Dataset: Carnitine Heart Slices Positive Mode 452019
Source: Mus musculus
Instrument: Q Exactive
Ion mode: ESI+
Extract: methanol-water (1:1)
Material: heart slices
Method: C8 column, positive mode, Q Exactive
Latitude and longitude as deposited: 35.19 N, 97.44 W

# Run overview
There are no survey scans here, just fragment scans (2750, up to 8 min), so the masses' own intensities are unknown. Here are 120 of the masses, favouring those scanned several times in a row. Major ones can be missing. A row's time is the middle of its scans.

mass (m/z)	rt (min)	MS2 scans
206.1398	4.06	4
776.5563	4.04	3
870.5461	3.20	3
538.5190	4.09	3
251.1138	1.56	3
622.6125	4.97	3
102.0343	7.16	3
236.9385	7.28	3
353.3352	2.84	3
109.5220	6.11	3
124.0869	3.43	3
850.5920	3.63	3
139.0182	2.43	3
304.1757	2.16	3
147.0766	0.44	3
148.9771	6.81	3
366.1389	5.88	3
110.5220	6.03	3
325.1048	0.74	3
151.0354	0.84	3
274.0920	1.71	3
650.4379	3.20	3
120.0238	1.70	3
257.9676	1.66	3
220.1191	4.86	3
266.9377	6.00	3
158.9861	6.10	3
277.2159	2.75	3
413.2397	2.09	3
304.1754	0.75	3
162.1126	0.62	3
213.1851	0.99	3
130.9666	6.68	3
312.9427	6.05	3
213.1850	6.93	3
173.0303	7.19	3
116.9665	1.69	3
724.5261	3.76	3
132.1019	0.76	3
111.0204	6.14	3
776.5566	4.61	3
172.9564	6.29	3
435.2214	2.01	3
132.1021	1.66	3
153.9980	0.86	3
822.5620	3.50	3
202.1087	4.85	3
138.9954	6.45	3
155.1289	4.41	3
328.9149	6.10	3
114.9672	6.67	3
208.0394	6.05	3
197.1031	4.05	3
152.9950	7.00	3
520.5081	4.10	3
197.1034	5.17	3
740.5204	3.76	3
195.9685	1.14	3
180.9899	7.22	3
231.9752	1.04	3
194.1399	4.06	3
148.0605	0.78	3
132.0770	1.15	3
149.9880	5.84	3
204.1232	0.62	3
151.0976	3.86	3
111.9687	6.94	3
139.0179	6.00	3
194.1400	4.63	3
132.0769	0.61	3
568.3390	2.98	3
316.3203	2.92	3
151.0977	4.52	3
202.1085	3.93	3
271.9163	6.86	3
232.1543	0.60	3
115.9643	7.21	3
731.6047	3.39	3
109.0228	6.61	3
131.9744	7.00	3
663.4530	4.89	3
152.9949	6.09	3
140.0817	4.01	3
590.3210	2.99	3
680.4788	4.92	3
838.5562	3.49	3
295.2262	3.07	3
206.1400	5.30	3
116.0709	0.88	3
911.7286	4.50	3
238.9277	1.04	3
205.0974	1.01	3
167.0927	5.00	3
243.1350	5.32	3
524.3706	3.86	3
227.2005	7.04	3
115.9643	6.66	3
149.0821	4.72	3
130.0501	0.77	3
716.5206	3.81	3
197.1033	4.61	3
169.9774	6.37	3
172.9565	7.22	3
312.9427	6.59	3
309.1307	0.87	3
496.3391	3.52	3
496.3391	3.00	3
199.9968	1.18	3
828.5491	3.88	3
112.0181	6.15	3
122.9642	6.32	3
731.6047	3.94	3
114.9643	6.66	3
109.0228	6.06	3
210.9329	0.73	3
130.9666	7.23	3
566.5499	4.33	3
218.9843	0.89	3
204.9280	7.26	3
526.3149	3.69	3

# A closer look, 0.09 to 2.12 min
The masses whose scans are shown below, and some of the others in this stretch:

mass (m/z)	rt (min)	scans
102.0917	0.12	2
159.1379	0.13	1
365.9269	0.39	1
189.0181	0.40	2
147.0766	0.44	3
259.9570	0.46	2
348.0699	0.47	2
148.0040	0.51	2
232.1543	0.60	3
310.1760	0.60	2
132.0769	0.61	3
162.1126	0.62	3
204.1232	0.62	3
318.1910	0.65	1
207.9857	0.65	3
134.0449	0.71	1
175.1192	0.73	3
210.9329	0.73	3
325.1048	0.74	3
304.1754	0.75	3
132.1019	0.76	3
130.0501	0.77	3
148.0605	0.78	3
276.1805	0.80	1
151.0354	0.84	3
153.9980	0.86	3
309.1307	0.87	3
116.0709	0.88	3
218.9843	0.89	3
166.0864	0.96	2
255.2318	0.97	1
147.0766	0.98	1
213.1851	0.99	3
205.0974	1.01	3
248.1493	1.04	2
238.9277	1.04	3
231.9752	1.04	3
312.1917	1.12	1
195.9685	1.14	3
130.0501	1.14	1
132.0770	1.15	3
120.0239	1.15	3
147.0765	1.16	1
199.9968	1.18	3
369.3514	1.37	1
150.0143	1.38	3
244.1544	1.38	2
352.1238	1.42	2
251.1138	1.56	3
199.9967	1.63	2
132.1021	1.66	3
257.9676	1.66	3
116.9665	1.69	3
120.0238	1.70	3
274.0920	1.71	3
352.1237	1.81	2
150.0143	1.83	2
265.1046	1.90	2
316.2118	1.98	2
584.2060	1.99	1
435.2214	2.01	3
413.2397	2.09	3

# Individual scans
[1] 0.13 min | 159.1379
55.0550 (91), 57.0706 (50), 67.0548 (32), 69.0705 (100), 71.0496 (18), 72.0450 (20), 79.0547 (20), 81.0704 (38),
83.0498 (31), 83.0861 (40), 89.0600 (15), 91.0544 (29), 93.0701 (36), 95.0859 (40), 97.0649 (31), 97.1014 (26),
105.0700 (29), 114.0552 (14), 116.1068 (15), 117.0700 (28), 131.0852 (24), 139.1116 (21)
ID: Ion C9H19O2+, likely [M+H]+ of C9H18O2; structure open.
Ranked candidates for C9H18O2 [M+H]+:
7-methyloctanoic acid, CC(C)CCCCCC(=O)O (0.11)
Perlargonic acid, CCCCCCCCC(=O)O (0.09)
2-methyloctanoic acid, CCCCCCC(C)C(=O)O (0.07)
6-methyloctanoic acid, CCC(C)CCCCC(=O)O (0.05)
2,6-dimethylheptanoic acid, CC(C)CCCC(C)C(=O)O (0.04)
not listed (0.64)
Assigned peaks:
m/z 97.1014 C7H13+ loss of C2H6O2
m/z 97.0649 C6H9O+
m/z 95.0859 C7H11+
m/z 93.0701 C7H9+
m/z 83.0861 C6H11+ loss of C3H8O2
m/z 83.0498 C5H7O+
m/z 81.0704 C6H9+
m/z 79.0547 C6H7+
m/z 71.0496 C4H7O+ loss of C5H12O
m/z 69.0705 C5H9+ loss of C4H10O2
m/z 67.0548 C5H7+
m/z 57.0706 C4H9+
m/z 55.0550 C4H7+

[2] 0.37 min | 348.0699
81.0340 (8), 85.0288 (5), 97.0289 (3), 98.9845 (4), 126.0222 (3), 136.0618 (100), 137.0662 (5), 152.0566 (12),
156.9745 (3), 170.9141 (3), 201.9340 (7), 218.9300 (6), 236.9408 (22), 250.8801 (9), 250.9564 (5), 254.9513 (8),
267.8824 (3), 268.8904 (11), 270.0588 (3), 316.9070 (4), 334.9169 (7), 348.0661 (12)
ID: Ion C10H15N5O7P+, likely [M+H]+ of C10H14N5O7P; structure open.
Ranked candidates for C10H14N5O7P [M+H]+:
2'-Adenylic acid, Nc1ncnc2c1ncn2C1OC(CO)C(O)C1OP(=O)(O)O (0.47)
3'-AMP, Nc1ncnc2c1ncn2C1OC(CO)C(OP(=O)(O)O)C1O (0.19)
adenosine 5'-monophosphate, Nc1ncnc2c1ncn2C1OC(COP(=O)(O)O)C(O)C1O (0.03)
not listed (0.31)
Assigned peaks:
m/z 98.9845 H4O4P+
m/z 85.0288 C4H5O2+
m/z 81.0340 C5H5O+

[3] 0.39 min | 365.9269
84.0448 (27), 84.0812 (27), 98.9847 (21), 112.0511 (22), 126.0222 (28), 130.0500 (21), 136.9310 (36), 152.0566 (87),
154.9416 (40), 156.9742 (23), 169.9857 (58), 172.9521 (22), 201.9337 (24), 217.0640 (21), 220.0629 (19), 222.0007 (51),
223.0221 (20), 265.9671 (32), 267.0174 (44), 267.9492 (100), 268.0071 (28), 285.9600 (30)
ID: By mass alone: 130.0500 C5H8NO3+, 84.0812 C5H10N+, 84.0448 C4H6NO+.

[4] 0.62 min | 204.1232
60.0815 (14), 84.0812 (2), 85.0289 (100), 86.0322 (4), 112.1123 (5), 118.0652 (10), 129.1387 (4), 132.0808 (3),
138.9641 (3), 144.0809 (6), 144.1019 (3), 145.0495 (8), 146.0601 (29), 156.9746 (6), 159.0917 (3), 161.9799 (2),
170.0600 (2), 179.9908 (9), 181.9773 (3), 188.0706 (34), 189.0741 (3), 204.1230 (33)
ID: Composition C9H18NO4+; not identified further.
Assigned peaks:
m/z 204.1230 precursor
m/z 145.0495 C6H9O4+ loss of C3H9N
m/z 118.0652 C8H8N+
m/z 112.1123 C7H14N+ loss of C2H4O4
m/z 85.0289 C4H5O2+
m/z 60.0815 C3H10N+

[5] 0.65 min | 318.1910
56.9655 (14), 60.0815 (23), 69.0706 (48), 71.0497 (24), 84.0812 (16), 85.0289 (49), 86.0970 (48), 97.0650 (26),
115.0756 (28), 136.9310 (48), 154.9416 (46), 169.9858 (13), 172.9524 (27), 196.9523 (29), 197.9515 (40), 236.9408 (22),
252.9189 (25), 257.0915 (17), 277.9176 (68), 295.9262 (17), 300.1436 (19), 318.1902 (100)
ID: Lipid: CAR 8:1;O2 (C15H27NO6, [M+H]+).
Assigned peaks:
m/z 318.1902 precursor
m/z 115.0756 C6H11O2+
m/z 97.0650 C6H9O+
m/z 86.0970 C5H12N+
m/z 85.0289 C4H5O2+
m/z 84.0812 C5H10N+
m/z 71.0497 C4H7O+
m/z 69.0706 C5H9+
m/z 60.0815 C3H10N+

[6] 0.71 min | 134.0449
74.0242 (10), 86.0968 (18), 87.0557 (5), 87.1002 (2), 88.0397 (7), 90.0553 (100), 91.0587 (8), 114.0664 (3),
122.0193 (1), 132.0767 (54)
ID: Ion C4H8NO4+, likely [M+H]+ of C4H7NO4; structure open. Class: Carboxylic acids and derivatives.
Ranked candidates for C4H7NO4 [M+H]+:
2-(carboxyamino)propanoic acid, CC(NC(=O)O)C(=O)O (0.14)
Aspartic acid, NC(CC(=O)O)C(=O)O (0.06)
2-[carboxy(methyl)amino]acetic acid, CN(CC(=O)O)C(=O)O (0.04)
not listed (0.76)
Assigned peaks:
m/z 90.0553 C3H8NO2+ loss of CO2
m/z 88.0397 C3H6NO2+ loss of CH2O2
m/z 74.0242 C2H4NO2+ loss of C2H4O2

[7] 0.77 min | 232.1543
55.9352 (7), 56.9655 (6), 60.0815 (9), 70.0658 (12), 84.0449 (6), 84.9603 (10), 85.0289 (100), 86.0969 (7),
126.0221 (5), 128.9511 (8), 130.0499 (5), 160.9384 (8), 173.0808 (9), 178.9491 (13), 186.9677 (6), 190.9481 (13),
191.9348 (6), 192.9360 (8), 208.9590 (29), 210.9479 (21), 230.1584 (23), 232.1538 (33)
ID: Fragments are those of a acylcarnitine. Mass fits CAR 4:0, C11H21NO4, as [M+H]+. The spectrum gives chain length, not branching or attachment site.
Assigned peaks:
m/z 232.1538 precursor
m/z 173.0808 C8H13O4+ loss of C3H9N
m/z 130.0499 C5H8NO3+
m/z 86.0969 C5H12N+
m/z 85.0289 C4H5O2+
m/z 84.0449 C4H6NO+
m/z 70.0658 C4H8N+
m/z 60.0815 C3H10N+

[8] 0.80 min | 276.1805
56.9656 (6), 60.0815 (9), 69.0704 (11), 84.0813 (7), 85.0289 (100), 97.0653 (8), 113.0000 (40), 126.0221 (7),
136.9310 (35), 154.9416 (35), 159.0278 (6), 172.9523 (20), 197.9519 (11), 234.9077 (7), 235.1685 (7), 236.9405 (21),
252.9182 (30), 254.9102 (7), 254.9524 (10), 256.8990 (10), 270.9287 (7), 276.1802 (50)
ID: [M+H]+ of CAR 6:0;O, C13H25NO5 (rule-based lipid annotation). The places of the oxygens and of any double bond are not determined.
Assigned peaks:
m/z 276.1802 precursor
m/z 97.0653 C6H9O+
m/z 85.0289 C4H5O2+
m/z 84.0813 C5H10N+
m/z 69.0704 C5H9+
m/z 60.0815 C3H10N+

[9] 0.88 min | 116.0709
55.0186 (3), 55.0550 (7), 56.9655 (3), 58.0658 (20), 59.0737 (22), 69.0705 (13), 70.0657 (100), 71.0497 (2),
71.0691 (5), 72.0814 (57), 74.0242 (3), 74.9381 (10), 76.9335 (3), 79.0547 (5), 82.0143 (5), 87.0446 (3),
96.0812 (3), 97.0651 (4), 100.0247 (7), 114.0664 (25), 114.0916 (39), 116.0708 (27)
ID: Composition C5H10NO2+; not identified further. Possibly formed in the source.
Assigned peaks:
m/z 116.0708 precursor
m/z 72.0814 C4H10N+ loss of CO2
m/z 70.0657 C4H8N+ loss of CH2O2
m/z 58.0658 C3H8N+ loss of C2H2O2
m/z 55.0550 C4H7+ loss of CH3NO2

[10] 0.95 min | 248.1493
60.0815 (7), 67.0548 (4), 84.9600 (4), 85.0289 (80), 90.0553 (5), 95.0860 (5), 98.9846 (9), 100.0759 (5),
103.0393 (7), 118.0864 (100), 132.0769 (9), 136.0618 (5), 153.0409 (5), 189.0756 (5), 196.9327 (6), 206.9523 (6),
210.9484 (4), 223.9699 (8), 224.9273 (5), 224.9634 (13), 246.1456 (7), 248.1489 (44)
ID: Fragments are those of a acylcarnitine. Mass fits CAR 4:0;O, C11H21NO5, as [M+H]+.
Assigned peaks:
m/z 248.1489 precursor
m/z 189.0756 C8H13O5+ loss of C3H9N
m/z 118.0864 C5H12NO2+
m/z 103.0393 C4H7O3+
m/z 100.0759 C5H10NO+
m/z 95.0860 C7H11+
m/z 90.0553 C3H8NO2+
m/z 85.0289 C4H5O2+
m/z 67.0548 C5H7+
m/z 60.0815 C3H10N+

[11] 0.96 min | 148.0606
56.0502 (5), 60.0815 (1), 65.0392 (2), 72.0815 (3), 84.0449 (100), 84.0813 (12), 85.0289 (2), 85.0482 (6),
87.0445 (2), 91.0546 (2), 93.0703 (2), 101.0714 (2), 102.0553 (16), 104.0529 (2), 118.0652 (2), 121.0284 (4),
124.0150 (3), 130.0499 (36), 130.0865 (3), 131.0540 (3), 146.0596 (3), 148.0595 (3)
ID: [M+H]+ of glutamic acid (C5H9NO4); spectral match. C(N)(CCC(=O)O)C(=O)O. Compound class: Organic acids and derivatives / Carboxylic acids and derivatives.
Assigned peaks:
m/z 148.0595 precursor
m/z 130.0499 C5H8NO3+ loss of H2O
m/z 102.0553 C4H8NO2+ loss of CH2O2
m/z 85.0289 C4H5O2+ loss of CH5NO2
m/z 84.0449 C4H6NO+ loss of CH2O2 + H2O
m/z 56.0502 C3H6N+ loss of C2H4O4

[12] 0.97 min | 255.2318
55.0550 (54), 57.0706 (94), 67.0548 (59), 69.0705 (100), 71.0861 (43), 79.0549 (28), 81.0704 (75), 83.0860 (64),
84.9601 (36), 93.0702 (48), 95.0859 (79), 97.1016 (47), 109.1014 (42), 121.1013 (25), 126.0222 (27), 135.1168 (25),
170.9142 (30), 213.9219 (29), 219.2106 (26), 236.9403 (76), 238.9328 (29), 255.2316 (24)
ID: Composition C16H31O2+; not identified further.
Assigned peaks:
m/z 255.2316 precursor
m/z 219.2106 C16H27+ loss of 2 H2O
m/z 135.1168 C10H15+
m/z 121.1013 C9H13+
m/z 109.1014 C8H13+
m/z 97.1016 C7H13+
m/z 95.0859 C7H11+
m/z 93.0702 C7H9+
m/z 83.0860 C6H11+
m/z 81.0704 C6H9+
m/z 79.0549 C6H7+
m/z 71.0861 C5H11+
m/z 69.0705 C5H9+
m/z 67.0548 C5H7+
m/z 57.0706 C4H9+
m/z 55.0550 C4H7+

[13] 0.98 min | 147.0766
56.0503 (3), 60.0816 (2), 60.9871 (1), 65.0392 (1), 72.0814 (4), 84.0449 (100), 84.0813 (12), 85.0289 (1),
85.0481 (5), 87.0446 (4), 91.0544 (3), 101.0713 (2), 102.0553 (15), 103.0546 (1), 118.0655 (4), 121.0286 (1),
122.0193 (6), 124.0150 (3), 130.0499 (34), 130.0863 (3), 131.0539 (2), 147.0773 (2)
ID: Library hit: Glutamine; C5H10N2O3; [M+H]+; N=C(O)CCC(N)C(=O)O. (Organic acids and derivatives / Carboxylic acids and derivatives).
Assigned peaks:
m/z 147.0773 precursor
m/z 130.0499 C5H8NO3+ loss of NH3
m/z 102.0553 C4H8NO2+ loss of CH3NO
m/z 101.0713 C4H9N2O+ loss of CH2O2
m/z 85.0289 C4H5O2+ loss of CH6N2O
m/z 84.0449 C4H6NO+ loss of CH5NO2
m/z 56.0503 C3H6N+ loss of C2H5NO3

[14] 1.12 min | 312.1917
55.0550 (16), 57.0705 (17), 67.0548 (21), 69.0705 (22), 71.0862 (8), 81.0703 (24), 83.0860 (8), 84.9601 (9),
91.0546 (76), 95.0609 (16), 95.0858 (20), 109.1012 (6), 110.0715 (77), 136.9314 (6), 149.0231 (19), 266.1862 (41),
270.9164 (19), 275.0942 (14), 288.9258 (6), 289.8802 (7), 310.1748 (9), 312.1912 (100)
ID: Ion C15H26N3O4+, likely [M+H]+ of C15H25N3O4; structure open.
Ranked candidates for C15H25N3O4 [M+H]+:
O=C(CCCCCCCCO)NC(Cc1cnc[nH]1)C(=O)O (in silico) (0.07)
CCCCCCCC(O)C(=O)NC(Cc1cnc[nH]1)C(=O)O (in silico) (0.06)
not listed (0.87)
Assigned peaks:
m/z 312.1912 precursor
m/z 266.1862 C14H24N3O2+ loss of CH2O2
m/z 149.0231 C8H5O3+
m/z 110.0715 C5H8N3+
m/z 109.1012 C8H13+
m/z 95.0858 C7H11+
m/z 95.0609 C5H7N2+
m/z 91.0546 C7H7+
m/z 83.0860 C6H11+
m/z 81.0703 C6H9+
m/z 71.0862 C5H11+
m/z 69.0705 C5H9+
m/z 67.0548 C5H7+
m/z 57.0705 C4H9+
m/z 55.0550 C4H7+

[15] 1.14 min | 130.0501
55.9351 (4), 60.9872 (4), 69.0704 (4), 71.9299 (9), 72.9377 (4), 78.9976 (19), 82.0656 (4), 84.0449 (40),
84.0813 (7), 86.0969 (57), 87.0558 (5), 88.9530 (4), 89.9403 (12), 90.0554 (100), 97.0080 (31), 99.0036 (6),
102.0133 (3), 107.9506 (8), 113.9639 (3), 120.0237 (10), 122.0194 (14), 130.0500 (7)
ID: Composition C5H8NO3+; not identified further.
Ranked candidates for C5H7NO3 [M+H]+:
Pyroglutamic acid, O=C1CCC(C(=O)O)N1 (0.13)
not listed (0.87)
Assigned peaks:
m/z 130.0500 precursor
m/z 84.0449 C4H6NO+ loss of CH2O2

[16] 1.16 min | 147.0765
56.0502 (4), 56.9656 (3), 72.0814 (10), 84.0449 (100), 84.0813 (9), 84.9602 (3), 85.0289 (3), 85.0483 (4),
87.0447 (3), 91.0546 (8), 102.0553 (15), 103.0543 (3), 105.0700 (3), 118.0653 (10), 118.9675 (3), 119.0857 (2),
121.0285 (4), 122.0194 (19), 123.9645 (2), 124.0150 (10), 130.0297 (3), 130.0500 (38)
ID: Likely Glutamine, NC(=O)CCC(N)C(=O)O (C5H10N2O3, [M+H]+). Class: Carboxylic acids and derivatives.
Ranked candidates for C5H10N2O3 [M+H]+:
Glutamine, NC(=O)CCC(N)C(=O)O (0.88)
not listed (0.12)
Assigned peaks:
m/z 130.0500 C5H8NO3+ loss of NH3
m/z 102.0553 C4H8NO2+ loss of CH3NO
m/z 84.0449 C4H6NO+ loss of CH5NO2
m/z 72.0814 C4H10N+ loss of CHNO3

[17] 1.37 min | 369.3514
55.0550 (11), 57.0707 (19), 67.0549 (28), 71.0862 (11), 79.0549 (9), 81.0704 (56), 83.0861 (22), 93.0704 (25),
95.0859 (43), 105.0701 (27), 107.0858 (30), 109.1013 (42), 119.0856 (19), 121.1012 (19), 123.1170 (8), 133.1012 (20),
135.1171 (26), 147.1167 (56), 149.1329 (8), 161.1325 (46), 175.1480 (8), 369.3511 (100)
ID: Level 4: C27H45+.
Assigned peaks:
m/z 369.3511 precursor
m/z 175.1480 C13H19+
m/z 161.1325 C12H17+
m/z 149.1329 C11H17+
m/z 147.1167 C11H15+
m/z 135.1171 C10H15+
m/z 133.1012 C10H13+
m/z 123.1170 C9H15+
m/z 121.1012 C9H13+
m/z 119.0856 C9H11+
m/z 109.1013 C8H13+
m/z 107.0858 C8H11+
m/z 105.0701 C8H9+
m/z 95.0859 C7H11+
m/z 93.0704 C7H9+
m/z 83.0861 C6H11+
m/z 81.0704 C6H9+
m/z 79.0549 C6H7+
m/z 71.0862 C5H11+
m/z 67.0549 C5H7+
m/z 57.0707 C4H9+
m/z 55.0550 C4H7+

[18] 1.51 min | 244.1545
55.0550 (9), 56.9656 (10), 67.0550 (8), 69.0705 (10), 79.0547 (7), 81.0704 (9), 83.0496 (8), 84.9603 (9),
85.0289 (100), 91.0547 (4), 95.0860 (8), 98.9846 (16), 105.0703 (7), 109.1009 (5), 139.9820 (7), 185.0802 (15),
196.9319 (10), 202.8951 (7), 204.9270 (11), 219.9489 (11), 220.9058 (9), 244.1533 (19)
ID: acylcarnitine; CAR 5:1; C12H21NO4; [M+H]+. The chain is known only by its carbons and double bonds.
Assigned peaks:
m/z 244.1533 precursor
m/z 109.1009 C8H13+
m/z 105.0703 C8H9+
m/z 95.0860 C7H11+
m/z 91.0547 C7H7+
m/z 85.0289 C4H5O2+
m/z 83.0496 C5H7O+
m/z 81.0704 C6H9+
m/z 79.0547 C6H7+
m/z 69.0705 C5H9+
m/z 67.0550 C5H7+
m/z 55.0550 C4H7+

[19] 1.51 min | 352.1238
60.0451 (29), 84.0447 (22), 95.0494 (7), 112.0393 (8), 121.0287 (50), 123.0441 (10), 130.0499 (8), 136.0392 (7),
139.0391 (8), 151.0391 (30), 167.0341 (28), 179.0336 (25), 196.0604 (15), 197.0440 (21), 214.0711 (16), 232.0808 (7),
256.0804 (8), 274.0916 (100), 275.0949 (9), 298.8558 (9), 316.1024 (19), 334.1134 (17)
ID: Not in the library, but it fragments like Aceneuramic acid (CC(=O)NC(C(O)CC(=O)C(=O)O)C(O)C(O)C(O)CO) offset by +42.0106 = +C2H2O. So [M+H]+ of C13H21NO10. The formula is firmer than the structure.
Assigned peaks:
m/z 334.1134 C13H20NO9+ loss of H2O
m/z 316.1024 C13H18NO8+ loss of 2 H2O
m/z 274.0916 C11H16NO7+ loss of C2H6O3
m/z 214.0711 C9H12NO5+
m/z 179.0336 C9H7O4+
m/z 167.0341 C8H7O4+
m/z 151.0391 C8H7O3+
m/z 139.0391 C7H7O3+
m/z 136.0392 C7H6NO2+
m/z 130.0499 C5H8NO3+
m/z 123.0441 C7H7O2+
m/z 121.0287 C7H5O2+
m/z 112.0393 C5H6NO2+
m/z 95.0494 C6H7O+
m/z 84.0447 C4H6NO+
m/z 60.0451 C2H6NO+

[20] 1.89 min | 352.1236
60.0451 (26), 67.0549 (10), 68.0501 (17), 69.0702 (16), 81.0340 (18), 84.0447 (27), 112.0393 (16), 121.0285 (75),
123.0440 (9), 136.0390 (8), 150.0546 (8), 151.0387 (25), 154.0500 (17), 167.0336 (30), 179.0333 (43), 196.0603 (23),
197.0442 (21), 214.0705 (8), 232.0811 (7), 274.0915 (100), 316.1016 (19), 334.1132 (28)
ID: Ion C13H22NO10+, likely [M+H]+ of C13H21NO10; structure open. Class: Organooxygen compounds.
Ranked candidates for C13H21NO10 [M+H]+:
N-Acetyl-9-O-acetylneuraminic acid, CC(=O)NC1C(O)CC(O)(C(=O)O)OC1C(O)C(O)COC(C)=O (0.28)
CC(=O)NC1C(OC(C)=O)CC(O)(C(=O)O)OC1C(O)C(O)CO (0.12)
7-O-Acetyl-N-acetylneuraminic acid, CC(=O)NC1C(O)CC(O)(C(=O)O)OC1C(OC(C)=O)C(O)CO (0.07)
CC(=O)NC1C(O)CC(OC(C)=O)(C(=O)O)OC1C(O)C(O)CO (0.04)
CC(=O)N(C(C)=O)C1C(O)CC(O)(C(=O)O)OC1C(O)C(O)CO (0.03)
not listed (0.46)
Assigned peaks:
m/z 334.1132 C13H20NO9+ loss of H2O
m/z 274.0915 C11H16NO7+ loss of C2H6O3
m/z 232.0811 C9H14NO6+
m/z 214.0705 C9H12NO5+
m/z 167.0336 C8H7O4+
m/z 154.0500 C7H8NO3+
m/z 151.0387 C8H7O3+
m/z 150.0546 C8H8NO2+
m/z 136.0390 C7H6NO2+
m/z 123.0440 C7H7O2+
m/z 121.0285 C7H5O2+
m/z 112.0393 C5H6NO2+
m/z 84.0447 C4H6NO+
m/z 81.0340 C5H5O+
m/z 69.0702 C5H9+
m/z 68.0501 C4H6N+
m/z 67.0549 C5H7+
m/z 60.0451 C2H6NO+

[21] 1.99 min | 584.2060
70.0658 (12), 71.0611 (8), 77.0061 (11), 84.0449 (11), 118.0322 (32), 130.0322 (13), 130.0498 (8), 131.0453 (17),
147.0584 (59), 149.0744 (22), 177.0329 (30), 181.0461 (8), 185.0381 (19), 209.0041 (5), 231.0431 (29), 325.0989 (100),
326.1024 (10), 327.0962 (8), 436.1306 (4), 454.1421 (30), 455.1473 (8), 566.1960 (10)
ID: Ion C21H38N5O10S2+, likely [M+H]+ of C21H37N5O10S2; structure open.
Ranked candidates for C21H37N5O10S2 [M+H]+:
CC(C)(CO)C(O)C(=O)NCCC(=O)NCCSSCC(NC(=O)CCC(N)C(=O)O)C(=O)NCC(=O)O (in silico) (0.23)
not listed (0.77)
Assigned peaks:
m/z 566.1960 C21H36N5O9S2+ loss of H2O
m/z 209.0041 C4H5N2O8+
m/z 177.0329 C5H9N2O3S+
m/z 149.0744 C5H13N2OS+
m/z 147.0584 C5H11N2OS+
m/z 131.0453 C4H7N2O3+
m/z 130.0498 C5H8NO3+
m/z 130.0322 C5H8NOS+
m/z 118.0322 C4H8NOS+
m/z 84.0449 C4H6NO+
m/z 77.0061 C2H5OS+
m/z 71.0611 C3H7N2+
m/z 70.0658 C4H8N+

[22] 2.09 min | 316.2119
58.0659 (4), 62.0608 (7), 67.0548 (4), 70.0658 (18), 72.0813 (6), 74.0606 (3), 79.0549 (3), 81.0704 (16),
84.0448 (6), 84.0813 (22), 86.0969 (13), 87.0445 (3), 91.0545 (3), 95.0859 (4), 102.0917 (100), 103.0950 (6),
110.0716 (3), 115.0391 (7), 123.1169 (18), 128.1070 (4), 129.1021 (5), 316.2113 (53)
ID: Ion C16H30NO5+, likely [M+H]+ of C16H29NO5; structure open. Class: Fatty Acyls.
Ranked candidates for C16H29NO5 [M+H]+:
COC(=O)CCC(=O)OCCN1C(C)(C)CC(O)CC1(C)C (0.10)
CC1(C)CC(OC(=O)CCCC(=O)O)CC(C)(C)N1CCO (in silico) (0.04)
COC(=O)CCC(=O)OC1CC(C)(C)N(CCO)C(C)(C)C1 (in silico) (0.04)
not listed (0.82)
Assigned peaks:
m/z 316.2113 precursor
m/z 128.1070 C7H14NO+
m/z 123.1169 C9H15+
m/z 115.0391 C5H7O3+
m/z 102.0917 C5H12NO+
m/z 86.0969 C5H12N+
m/z 84.0813 C5H10N+
m/z 84.0448 C4H6NO+
m/z 81.0704 C6H9+
m/z 72.0813 C4H10N+
m/z 70.0658 C4H8N+
m/z 67.0548 C5H7+
m/z 62.0608 C2H8NO+

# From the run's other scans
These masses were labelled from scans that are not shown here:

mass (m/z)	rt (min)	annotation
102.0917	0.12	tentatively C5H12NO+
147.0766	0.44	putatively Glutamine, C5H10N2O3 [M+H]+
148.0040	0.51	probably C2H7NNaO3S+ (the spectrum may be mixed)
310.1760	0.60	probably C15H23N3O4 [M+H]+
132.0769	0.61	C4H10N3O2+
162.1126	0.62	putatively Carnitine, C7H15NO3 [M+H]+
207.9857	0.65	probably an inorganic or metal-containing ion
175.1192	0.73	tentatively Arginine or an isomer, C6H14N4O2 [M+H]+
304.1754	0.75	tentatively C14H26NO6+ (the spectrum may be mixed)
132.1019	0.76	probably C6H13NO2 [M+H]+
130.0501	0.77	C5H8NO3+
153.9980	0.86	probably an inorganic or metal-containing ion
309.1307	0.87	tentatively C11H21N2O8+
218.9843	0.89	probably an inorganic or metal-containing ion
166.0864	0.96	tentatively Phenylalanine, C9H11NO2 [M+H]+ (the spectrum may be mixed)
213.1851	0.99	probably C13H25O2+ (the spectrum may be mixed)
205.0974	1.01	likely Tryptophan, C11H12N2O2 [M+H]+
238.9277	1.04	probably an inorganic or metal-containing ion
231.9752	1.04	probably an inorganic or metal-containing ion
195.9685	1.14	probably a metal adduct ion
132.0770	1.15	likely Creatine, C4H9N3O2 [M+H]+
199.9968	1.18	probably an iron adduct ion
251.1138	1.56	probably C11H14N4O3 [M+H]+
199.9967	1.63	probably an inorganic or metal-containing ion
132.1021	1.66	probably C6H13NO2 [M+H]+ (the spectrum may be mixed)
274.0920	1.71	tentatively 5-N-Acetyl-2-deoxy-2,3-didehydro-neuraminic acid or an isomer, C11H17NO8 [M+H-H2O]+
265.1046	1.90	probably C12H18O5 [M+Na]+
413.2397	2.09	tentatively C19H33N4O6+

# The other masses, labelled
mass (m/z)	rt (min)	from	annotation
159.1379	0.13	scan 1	probably C9H18O2 [M+H]+
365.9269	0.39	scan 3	unassigned
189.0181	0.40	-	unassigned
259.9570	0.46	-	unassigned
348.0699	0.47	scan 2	probably C10H14N5O7P [M+H]+
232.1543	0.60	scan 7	CAR 4:0, C11H21NO4 [M+H]+
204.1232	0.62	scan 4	C9H18NO4+
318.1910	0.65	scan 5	CAR 8:1;O2, C15H27NO6 [M+H]+
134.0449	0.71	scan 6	probably C4H7NO4 [M+H]+
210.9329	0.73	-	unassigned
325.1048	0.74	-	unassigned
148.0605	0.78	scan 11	putatively glutamic acid, C5H9NO4 [M+H]+
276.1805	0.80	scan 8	CAR 6:0;O, C13H25NO5 [M+H]+
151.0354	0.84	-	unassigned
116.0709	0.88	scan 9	C5H10NO2+
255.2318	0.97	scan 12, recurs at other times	C16H31O2+ (perhaps background, or a peak's tail)
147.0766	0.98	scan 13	putatively Glutamine, C5H10N2O3 [M+H]+
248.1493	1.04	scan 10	CAR 4:0;O, C11H21NO5 [M+H]+
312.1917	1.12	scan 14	probably C15H25N3O4 [M+H]+
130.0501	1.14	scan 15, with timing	probably [M+H-NH3]+ of the molecule that gives 147.0765 (likely Glutamine)
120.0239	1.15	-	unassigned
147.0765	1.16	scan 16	likely Glutamine, C5H10N2O3 [M+H]+
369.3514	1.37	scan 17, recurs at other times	C27H45+ (perhaps background, or a peak's tail)
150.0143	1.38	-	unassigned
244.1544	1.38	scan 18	CAR 5:1, C12H21NO4 [M+H]+
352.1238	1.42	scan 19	probably C13H21NO10 [M+H]+
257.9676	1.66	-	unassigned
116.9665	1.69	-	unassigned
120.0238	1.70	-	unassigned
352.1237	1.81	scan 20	probably C13H21NO10 [M+H]+
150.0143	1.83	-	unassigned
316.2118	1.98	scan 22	probably C16H29NO5 [M+H]+
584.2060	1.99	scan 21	probably C21H37N5O10S2 [M+H]+
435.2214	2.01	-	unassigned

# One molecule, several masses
- At 1.16 min, 2 masses probably come from one molecule, likely Glutamine (C5H10N2O3): 147.0765 [M+H]+ and 130.0501 [M+H-NH3]+.